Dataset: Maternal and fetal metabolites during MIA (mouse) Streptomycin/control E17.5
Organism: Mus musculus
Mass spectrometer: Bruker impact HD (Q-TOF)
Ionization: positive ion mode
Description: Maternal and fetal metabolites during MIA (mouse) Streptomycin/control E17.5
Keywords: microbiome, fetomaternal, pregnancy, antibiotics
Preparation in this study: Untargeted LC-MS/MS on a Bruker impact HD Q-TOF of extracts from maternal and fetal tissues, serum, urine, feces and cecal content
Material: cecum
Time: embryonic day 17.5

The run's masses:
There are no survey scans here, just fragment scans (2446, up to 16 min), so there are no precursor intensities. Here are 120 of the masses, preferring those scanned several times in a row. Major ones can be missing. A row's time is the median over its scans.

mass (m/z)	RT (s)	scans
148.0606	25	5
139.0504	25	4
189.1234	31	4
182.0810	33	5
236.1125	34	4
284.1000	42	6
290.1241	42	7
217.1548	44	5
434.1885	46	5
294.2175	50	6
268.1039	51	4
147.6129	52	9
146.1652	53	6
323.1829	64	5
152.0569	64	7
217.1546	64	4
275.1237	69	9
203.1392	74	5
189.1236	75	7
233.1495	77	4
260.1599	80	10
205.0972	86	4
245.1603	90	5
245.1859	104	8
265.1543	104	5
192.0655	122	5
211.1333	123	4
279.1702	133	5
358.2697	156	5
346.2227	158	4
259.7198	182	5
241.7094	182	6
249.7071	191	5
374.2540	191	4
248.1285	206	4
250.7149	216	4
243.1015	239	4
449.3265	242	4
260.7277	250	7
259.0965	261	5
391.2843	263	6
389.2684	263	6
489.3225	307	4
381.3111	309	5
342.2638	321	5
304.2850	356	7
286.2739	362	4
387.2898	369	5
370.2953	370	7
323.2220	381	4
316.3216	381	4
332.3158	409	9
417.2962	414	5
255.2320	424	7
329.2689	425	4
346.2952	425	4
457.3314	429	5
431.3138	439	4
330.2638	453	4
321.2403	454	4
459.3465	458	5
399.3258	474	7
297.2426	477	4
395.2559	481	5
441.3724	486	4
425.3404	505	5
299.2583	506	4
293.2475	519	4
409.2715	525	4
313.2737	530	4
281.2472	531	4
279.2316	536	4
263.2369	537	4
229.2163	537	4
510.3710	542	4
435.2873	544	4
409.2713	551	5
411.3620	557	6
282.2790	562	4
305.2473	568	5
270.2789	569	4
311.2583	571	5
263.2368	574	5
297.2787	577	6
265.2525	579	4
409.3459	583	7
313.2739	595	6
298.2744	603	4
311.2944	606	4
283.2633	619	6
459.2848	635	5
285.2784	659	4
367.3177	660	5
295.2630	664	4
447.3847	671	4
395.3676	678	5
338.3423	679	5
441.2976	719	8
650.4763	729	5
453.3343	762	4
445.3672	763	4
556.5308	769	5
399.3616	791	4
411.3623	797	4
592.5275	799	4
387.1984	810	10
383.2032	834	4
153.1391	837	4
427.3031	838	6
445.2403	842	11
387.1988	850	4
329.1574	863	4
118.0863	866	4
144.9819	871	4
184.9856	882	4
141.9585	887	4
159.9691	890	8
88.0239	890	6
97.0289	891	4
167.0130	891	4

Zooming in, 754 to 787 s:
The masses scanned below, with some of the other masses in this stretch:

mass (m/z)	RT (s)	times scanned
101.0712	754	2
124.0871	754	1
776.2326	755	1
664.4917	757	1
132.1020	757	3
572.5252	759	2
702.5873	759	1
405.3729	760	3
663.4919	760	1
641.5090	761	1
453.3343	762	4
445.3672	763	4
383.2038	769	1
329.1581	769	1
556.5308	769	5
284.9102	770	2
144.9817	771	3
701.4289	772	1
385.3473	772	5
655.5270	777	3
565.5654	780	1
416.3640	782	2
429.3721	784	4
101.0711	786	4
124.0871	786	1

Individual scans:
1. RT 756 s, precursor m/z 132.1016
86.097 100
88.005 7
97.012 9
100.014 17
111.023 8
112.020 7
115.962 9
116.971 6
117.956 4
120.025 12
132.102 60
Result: The ion is C6H14NO2+. This scan alone may not settle the call.

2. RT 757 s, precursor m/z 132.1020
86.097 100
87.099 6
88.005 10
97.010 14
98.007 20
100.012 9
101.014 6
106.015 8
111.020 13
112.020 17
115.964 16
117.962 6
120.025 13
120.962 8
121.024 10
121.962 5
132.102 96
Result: The ion is C6H14NO2+. This scan alone may not settle the call.

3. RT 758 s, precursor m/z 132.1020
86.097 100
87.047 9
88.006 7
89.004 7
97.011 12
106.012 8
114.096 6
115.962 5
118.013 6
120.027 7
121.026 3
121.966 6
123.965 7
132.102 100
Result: Ion C6H14NO2+, likely [M+H]+ of C6H13NO2; structure open.
Assigned peaks: 86.097 = C5H12N+ (CH2O2 lost) | 132.102 = C6H14NO2+ precursor
Structure candidates for C6H13NO2 [M+H]+, most likely first: Leucine, CC(C)CC(N)C(=O)O 13% | Isoleucine, CCC(C)C(N)C(=O)O 6% | Norleucine, CCCCC(N)C(=O)O 4% | something else 77%

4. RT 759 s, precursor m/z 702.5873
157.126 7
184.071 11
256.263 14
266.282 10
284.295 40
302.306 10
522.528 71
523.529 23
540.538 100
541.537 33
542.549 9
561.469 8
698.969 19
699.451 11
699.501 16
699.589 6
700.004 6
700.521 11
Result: The ion is C40H80NO8+. This scan alone may not settle the call.

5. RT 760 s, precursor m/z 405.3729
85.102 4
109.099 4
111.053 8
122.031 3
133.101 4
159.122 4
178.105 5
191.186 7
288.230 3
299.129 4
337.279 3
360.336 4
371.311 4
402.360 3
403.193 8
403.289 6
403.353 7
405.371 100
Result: Low-mass fragments fit 133.101 C10H13+, 85.102 C6H13+.

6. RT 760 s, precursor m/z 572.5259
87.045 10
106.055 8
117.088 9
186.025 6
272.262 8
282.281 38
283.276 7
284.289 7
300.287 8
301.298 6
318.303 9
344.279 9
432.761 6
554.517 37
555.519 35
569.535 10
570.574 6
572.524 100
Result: Ion formula probably C34H70NO5+.

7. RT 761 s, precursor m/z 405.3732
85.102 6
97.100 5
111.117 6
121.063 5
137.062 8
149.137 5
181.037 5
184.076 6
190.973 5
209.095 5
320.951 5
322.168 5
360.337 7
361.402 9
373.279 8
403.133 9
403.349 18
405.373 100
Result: Low-mass fragments fit 111.117 C8H15+, 85.102 C6H13+.

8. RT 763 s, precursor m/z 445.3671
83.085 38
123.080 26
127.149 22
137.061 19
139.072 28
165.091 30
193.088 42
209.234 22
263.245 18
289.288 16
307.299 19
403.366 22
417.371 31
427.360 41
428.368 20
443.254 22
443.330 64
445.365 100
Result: Losses from the precursor: CO to 417.371. Low-mass fragments fit 127.149 C9H19+, 83.085 C6H11+.

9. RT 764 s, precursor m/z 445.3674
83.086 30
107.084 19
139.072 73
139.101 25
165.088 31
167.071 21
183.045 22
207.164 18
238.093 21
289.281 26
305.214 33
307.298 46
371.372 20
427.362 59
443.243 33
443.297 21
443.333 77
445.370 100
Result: Ion formula probably C29H49O3+. Some main peaks are unassigned, so the spectrum may be mixed.

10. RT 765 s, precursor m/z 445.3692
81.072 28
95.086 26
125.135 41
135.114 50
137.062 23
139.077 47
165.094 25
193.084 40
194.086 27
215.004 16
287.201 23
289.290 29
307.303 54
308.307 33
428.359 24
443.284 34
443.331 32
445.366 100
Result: Ion formula probably C29H49O3+. This scan alone may not settle the call.

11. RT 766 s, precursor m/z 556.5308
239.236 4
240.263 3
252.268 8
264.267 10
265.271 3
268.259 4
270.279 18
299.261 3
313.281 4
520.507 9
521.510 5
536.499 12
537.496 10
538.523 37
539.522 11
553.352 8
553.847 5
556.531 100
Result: The ion is C34H70NO4+. This scan alone may not settle the call.

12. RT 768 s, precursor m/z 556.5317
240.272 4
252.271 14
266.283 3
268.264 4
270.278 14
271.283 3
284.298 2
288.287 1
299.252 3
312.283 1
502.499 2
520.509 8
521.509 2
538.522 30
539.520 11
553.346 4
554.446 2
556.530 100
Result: Ion formula probably C34H70NO4+. This scan alone may not settle the call.

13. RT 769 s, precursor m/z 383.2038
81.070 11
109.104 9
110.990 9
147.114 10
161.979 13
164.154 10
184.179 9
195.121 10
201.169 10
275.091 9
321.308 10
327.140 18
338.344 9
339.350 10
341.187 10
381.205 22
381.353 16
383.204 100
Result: Losses from the precursor: C4H8 to 327.140. Low-mass fragments fit 81.070 C6H9+.

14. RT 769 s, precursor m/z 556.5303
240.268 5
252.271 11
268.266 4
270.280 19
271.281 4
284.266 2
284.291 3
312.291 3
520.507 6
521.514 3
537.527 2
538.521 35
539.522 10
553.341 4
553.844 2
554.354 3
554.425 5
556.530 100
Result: Ion C34H70NO4+, likely [M+H]+ of C34H69NO4; structure open. This scan alone may not settle the call.
Assigned peaks: 270.280 = C17H36NO+ | 520.507 = C34H66NO2+ (2 H2O lost) | 538.521 = C34H68NO3+ (H2O lost) | 556.530 = C34H70NO4+ precursor

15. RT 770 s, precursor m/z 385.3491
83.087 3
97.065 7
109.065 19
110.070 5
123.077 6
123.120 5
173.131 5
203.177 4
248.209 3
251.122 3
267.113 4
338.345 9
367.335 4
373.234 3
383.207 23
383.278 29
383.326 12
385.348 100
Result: Low-mass fragments fit 109.065 C7H9O+, 97.065 C6H9O+.

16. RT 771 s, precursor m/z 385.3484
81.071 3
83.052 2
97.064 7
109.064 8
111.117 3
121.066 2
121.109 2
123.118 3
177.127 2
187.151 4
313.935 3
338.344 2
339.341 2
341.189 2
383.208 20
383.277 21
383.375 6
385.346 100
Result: Low-mass fragments fit 111.117 C8H15+.

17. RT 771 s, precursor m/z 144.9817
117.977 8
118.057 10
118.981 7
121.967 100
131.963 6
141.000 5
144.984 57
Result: Likely inorganic or metal-containing ion.

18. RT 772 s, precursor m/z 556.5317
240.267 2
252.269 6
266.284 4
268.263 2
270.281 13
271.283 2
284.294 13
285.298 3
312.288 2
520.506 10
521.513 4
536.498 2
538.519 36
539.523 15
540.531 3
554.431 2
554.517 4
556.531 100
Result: Ion C34H70NO4+, likely [M+H]+ of C34H69NO4; structure open. This scan alone may not settle the call.
Assigned peaks: 252.269 = C17H34N+ | 266.284 = C18H36N+ | 268.263 = C17H34NO+ | 284.294 = C18H38NO+ | 538.519 = C34H68NO3+ (H2O lost) | 556.531 = C34H70NO4+ precursor

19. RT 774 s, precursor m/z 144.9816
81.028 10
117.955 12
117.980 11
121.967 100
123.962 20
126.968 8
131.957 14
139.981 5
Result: Likely inorganic or metal-containing ion.

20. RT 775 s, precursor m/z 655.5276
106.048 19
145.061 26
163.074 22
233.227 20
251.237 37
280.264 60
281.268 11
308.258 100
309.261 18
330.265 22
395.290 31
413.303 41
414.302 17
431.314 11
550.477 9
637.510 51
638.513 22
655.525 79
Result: Ion C37H71N2O7+, likely [M+H]+ of C37H70N2O7; structure open.
Assigned peaks: 145.061 = C5H9N2O3+ | 233.227 = C17H29+ | 251.237 = C17H31O+ | 280.264 = C18H34NO+ | 308.258 = C19H34NO2+ | 330.265 = C18H36NO4+ | 395.290 = C22H39N2O4+ | 655.525 = C37H71N2O7+ precursor
Structure candidates for C37H70N2O7 [M+H]+, most likely first: CC(C)CCCCCCCCCCCC(=O)OC(CCCCCCCCCCCC(C)C)CC(=O)NCC(=O)NC(CO)C(=O)O 49% | NAGlySer 15:0/17:0, CCCCCCCCCCCCCCC(=O)OC(CCCCCCCC)CCCCCCCC(=O)NCC(=O)NC(CO)C(=O)O 5% | something else 46%

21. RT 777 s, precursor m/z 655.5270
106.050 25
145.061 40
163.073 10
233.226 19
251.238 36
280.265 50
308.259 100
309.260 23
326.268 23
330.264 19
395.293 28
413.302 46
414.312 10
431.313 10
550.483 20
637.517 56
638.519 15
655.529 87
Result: Ion C37H71N2O7+, likely [M+H]+ of C37H70N2O7; structure open. Class: Carboxylic acids and derivatives.
Assigned peaks: 106.050 = C3H8NO3+ | 145.061 = C5H9N2O3+ | 233.226 = C17H29+ | 308.259 = C19H34NO2+ | 326.268 = C19H36NO3+ | 330.264 = C18H36NO4+ | 413.302 = C22H41N2O5+ | 431.313 = C22H43N2O6+ | 550.483 = C34H64NO4+ | 637.517 = C37H69N2O6+ (H2O lost) | 655.529 = C37H71N2O7+ precursor
Structure candidates for C37H70N2O7 [M+H]+, most likely first: CC(C)CCCCCCCCCCCC(=O)OC(CCCCCCCCCCCC(C)C)CC(=O)NCC(=O)NC(CO)C(=O)O 49% | NAGlySer 15:0/17:0, CCCCCCCCCCCCCCC(=O)OC(CCCCCCCC)CCCCCCCC(=O)NCC(=O)NC(CO)C(=O)O 5% | something else 46%

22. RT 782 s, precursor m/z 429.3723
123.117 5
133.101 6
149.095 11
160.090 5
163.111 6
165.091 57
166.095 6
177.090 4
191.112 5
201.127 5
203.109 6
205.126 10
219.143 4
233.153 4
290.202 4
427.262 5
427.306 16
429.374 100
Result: The ion is C29H49O2+.
Assigned peaks: 123.117 = C9H15+ | 133.101 = C10H13+ | 163.111 = C11H15O+ | 165.091 = C10H13O2+ | 201.127 = C14H17O+ | 233.153 = C15H21O2+ | 429.374 = C29H49O2+ precursor

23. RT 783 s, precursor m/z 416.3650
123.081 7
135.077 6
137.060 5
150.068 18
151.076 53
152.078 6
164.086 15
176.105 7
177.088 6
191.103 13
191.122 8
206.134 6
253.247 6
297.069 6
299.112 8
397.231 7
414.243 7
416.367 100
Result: Low-mass fragments fit 151.076 C9H11O2+, 137.060 C8H9O2+, 123.081 C8H11O+.

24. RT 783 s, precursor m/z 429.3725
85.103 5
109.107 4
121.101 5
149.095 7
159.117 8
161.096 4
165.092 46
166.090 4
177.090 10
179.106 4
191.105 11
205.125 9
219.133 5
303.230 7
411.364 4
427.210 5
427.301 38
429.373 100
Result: The ion is C29H49O2+.

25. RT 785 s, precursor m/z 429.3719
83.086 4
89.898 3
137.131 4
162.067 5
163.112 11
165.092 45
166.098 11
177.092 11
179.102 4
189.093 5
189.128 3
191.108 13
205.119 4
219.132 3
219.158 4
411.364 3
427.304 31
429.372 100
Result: The ion is C29H49O2+.
Assigned peaks: 83.086 = C6H11+ | 162.067 = C10H10O2+• | 163.112 = C11H15O+ | 165.092 = C10H13O2+ | 177.092 = C11H13O2+ | 189.128 = C13H17O+ | 429.372 = C29H49O2+ precursor

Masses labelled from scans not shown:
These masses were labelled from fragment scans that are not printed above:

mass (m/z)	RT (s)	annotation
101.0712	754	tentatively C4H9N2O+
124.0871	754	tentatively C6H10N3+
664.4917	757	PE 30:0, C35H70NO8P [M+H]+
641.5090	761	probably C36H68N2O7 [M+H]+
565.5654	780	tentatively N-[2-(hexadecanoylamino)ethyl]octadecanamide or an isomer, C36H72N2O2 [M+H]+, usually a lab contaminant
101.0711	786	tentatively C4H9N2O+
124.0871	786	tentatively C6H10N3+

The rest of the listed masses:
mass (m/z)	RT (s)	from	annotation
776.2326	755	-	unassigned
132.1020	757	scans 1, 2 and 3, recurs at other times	probably C6H13NO2 [M+H]+ (perhaps background, or a peak's tail)
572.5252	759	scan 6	tentatively C34H70NO5+
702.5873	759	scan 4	probably C40H80NO8+
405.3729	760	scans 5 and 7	unassigned
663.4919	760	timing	probably [M+Na]+ of the molecule that gives 641.5090 (C36H68N2O7)
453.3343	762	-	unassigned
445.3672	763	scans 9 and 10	tentatively C29H49O3+ (the spectrum may be mixed)
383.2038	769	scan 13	unassigned
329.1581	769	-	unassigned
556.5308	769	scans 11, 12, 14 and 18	probably C34H69NO4 [M+H]+
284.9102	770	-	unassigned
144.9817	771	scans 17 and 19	probably an inorganic or metal-containing ion
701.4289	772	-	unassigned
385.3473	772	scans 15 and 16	unassigned
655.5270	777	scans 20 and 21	probably C37H70N2O7 [M+H]+
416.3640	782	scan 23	unassigned
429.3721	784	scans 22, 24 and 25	C29H49O2+

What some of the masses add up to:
- At 761 s, 2 masses probably come from one molecule, C36H68N2O7: 641.5090 [M+H]+ and 663.4919 [M+Na]+.